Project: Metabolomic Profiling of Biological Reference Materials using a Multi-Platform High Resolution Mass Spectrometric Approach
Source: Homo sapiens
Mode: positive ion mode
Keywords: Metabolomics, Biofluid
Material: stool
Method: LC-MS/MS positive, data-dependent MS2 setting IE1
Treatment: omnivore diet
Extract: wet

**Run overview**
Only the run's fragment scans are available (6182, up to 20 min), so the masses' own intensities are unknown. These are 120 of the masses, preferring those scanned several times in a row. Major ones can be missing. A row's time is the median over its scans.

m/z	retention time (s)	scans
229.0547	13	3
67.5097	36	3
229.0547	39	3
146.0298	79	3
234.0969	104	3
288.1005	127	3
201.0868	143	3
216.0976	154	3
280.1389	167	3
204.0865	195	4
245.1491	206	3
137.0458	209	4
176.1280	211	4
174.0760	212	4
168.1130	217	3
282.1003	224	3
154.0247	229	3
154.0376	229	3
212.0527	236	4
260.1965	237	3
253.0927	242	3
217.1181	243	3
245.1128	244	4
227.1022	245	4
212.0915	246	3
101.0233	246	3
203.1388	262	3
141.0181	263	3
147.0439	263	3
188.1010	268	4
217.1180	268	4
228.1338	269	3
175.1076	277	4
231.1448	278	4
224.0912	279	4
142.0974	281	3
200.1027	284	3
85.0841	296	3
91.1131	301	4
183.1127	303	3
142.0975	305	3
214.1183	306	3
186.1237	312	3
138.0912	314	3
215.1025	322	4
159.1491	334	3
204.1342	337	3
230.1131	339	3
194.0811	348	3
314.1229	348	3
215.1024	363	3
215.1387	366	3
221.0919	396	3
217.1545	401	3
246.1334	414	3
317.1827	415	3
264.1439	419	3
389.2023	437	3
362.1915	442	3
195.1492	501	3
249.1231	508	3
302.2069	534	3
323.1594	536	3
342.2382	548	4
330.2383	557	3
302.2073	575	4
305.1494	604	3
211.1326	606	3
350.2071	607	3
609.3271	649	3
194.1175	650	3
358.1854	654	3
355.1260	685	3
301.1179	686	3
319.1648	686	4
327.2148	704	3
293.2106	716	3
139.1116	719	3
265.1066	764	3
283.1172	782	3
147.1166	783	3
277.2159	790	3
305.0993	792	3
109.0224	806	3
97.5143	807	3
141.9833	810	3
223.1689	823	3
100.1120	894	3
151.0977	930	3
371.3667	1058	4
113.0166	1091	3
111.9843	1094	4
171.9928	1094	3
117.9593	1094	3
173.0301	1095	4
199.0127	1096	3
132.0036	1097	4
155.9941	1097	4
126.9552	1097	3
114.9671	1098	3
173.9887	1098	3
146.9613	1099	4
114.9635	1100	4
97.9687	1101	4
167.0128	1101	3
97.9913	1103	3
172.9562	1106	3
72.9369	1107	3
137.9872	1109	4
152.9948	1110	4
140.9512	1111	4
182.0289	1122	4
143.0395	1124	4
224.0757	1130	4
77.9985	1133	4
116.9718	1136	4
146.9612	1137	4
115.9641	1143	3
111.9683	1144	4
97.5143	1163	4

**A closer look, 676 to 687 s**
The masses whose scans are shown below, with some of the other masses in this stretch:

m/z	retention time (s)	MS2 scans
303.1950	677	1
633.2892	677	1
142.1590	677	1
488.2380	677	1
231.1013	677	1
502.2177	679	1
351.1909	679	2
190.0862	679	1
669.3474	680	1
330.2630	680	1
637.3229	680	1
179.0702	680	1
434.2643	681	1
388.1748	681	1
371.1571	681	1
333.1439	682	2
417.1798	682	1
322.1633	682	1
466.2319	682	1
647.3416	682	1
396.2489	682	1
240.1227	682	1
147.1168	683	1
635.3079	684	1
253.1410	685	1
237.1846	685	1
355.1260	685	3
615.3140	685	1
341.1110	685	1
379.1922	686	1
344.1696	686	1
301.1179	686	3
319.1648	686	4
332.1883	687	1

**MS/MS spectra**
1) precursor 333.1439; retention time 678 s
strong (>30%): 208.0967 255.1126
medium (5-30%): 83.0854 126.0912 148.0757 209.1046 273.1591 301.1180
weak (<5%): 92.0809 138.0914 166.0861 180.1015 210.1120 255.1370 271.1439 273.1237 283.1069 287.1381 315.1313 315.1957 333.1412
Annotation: The ion is C17H21N2O5+. This scan alone may not settle the call.

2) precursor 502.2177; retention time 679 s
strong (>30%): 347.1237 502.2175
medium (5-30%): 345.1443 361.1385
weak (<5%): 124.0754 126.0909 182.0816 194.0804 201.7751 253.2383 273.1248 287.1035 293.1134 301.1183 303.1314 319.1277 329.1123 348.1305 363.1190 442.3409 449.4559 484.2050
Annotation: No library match. Candidate ion formulas, none certain: C25H32N3O8+ 0.63. The first would be C25H31N3O8 as [M+H]+. By mass alone: 124.0754 C7H10NO+.

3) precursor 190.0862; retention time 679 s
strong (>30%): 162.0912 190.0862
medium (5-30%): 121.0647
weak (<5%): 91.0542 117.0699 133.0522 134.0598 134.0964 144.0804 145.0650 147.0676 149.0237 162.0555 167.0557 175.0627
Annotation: Peaks explained: 162.0912 C10H12NO+, 162.0555 C9H8NO2+, 134.0964 C9H12N+, 121.0647 C8H9O+. The ion is C11H12NO2+.

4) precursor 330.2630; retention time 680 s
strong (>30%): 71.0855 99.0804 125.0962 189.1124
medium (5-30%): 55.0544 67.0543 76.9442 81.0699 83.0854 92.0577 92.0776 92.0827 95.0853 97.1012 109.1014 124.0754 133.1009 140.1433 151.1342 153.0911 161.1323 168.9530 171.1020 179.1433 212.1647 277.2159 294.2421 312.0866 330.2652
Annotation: The ion is C18H36NO4+.

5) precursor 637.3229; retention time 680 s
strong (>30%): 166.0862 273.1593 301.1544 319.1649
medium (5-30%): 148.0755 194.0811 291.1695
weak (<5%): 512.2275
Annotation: Ion formula probably C34H45N4O8+.

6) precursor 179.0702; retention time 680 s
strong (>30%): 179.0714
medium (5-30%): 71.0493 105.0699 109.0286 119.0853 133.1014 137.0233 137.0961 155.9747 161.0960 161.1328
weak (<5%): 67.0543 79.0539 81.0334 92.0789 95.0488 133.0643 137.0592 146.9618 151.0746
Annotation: Assigned product ions: 137.0233 C7H5O3+, 71.0493 C4H7O+. The ion is C10H11O3+.

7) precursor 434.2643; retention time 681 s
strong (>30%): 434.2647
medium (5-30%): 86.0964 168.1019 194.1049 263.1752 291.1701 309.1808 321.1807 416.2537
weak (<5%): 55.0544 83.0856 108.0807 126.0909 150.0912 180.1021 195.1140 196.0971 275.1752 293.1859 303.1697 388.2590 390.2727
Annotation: Peaks explained: 309.1808 C16H25N2O4+, 291.1701 C16H23N2O3+, 86.0964 C5H12N+. The ion is C23H36N3O5+.

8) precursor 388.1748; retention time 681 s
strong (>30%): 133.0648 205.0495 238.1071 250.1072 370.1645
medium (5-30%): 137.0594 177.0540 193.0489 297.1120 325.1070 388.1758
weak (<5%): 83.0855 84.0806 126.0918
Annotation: Ion formula probably C21H26NO6+.

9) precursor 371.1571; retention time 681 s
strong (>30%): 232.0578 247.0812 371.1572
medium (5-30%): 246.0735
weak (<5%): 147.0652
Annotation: Ion formula probably C18H24N2NaO5+. Another ion of the same compound would help confirm this.

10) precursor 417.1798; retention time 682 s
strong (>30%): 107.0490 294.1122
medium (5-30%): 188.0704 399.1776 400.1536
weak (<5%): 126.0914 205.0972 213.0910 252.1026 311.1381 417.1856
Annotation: Ion C25H25N2O4+, likely [M+H]+ of C25H24N2O4; structure open.

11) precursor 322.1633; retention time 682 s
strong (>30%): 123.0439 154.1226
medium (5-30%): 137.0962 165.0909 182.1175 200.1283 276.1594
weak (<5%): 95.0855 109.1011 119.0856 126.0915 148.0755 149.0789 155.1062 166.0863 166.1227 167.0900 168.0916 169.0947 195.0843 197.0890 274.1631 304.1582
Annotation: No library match. No formula scored well. By mass alone: 154.1226 C9H16NO+, 137.0962 C9H13O+, 123.0439 C7H7O2+.

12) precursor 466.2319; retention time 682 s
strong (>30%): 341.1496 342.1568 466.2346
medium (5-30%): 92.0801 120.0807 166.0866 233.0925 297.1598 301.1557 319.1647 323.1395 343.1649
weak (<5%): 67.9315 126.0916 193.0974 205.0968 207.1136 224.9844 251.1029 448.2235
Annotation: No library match. Candidate ion formulas, none certain: C26H32N3O5+ 0.11. By mass alone: 166.0866 C9H12NO2+, 120.0807 C8H10N+. Commonly read as 120.0807 (phenylalanine immonium), though other structures fit.

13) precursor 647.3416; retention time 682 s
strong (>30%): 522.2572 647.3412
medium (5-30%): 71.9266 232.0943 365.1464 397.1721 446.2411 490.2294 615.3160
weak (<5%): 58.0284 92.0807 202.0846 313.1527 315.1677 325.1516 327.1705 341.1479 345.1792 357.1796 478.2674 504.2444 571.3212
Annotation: Ion C34H48N4NaO7+, likely [M+Na]+ of C34H48N4O7; structure open. Another ion of the same compound would help confirm this.

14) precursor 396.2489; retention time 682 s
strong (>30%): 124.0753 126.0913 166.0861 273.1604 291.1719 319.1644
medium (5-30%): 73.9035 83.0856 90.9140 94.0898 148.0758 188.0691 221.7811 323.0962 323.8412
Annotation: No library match. Candidate ion formulas, none certain: C20H34N3O5+ 0.40. By mass alone: 126.0913 C7H12NO+, 124.0753 C7H10NO+, 83.0856 C6H11+.

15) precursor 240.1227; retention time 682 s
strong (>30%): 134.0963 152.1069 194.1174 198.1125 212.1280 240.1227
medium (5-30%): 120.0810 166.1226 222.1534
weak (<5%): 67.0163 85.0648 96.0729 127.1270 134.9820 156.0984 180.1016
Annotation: Fragment formulas: 198.1125 C10H16NO3+, 152.1069 C9H14NO+, 134.0963 C9H12N+. Ion C12H18NO4+, likely [M+H]+ of C12H17NO4; structure open.

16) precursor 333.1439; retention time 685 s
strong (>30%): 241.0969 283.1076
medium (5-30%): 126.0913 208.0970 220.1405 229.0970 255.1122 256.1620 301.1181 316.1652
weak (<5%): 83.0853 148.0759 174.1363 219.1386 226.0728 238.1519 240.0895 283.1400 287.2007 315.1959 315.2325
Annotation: Fragments: 301.1181 C16H17N2O4+, 283.1076 C16H15N2O3+, 255.1122 C15H15N2O2+, 241.0969 C14H13N2O2+, 229.0970 C13H13N2O2+, 208.0970 C11H14NO3+. Ion C17H21N2O5+, likely [M+H]+ of C17H20N2O5; structure open.

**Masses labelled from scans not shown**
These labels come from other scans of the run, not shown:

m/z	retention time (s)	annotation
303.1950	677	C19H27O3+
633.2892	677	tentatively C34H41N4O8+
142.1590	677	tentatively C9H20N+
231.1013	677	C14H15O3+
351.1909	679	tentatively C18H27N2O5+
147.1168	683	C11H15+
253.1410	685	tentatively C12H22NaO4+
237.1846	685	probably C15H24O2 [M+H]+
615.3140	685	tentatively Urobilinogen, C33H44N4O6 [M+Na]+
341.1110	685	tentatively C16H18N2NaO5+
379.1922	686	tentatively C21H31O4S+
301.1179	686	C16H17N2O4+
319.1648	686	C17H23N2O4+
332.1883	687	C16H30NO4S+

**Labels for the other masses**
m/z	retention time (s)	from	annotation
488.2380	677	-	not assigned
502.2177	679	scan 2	not assigned
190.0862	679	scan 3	C11H12NO2+
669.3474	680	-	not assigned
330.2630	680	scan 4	C18H36NO4+
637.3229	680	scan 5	tentatively C34H45N4O8+
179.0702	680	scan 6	C10H11O3+
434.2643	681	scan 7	C23H36N3O5+
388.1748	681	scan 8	tentatively C21H26NO6+
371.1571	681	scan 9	tentatively C18H24N2NaO5+
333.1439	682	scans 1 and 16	probably C17H20N2O5 [M+H]+
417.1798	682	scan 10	probably C25H24N2O4 [M+H]+
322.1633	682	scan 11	not assigned
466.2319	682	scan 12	not assigned
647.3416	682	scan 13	probably C34H48N4O7 [M+Na]+
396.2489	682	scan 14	not assigned
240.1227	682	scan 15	probably C12H17NO4 [M+H]+
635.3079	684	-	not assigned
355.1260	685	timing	probably [M+Na]+ of the molecule that gives 333.1439 (C17H20N2O5)
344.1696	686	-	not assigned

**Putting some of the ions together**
- At 682 s, 2 masses probably come from one molecule, C17H20N2O5: 333.1439 [M+H]+ and 355.1260 [M+Na]+.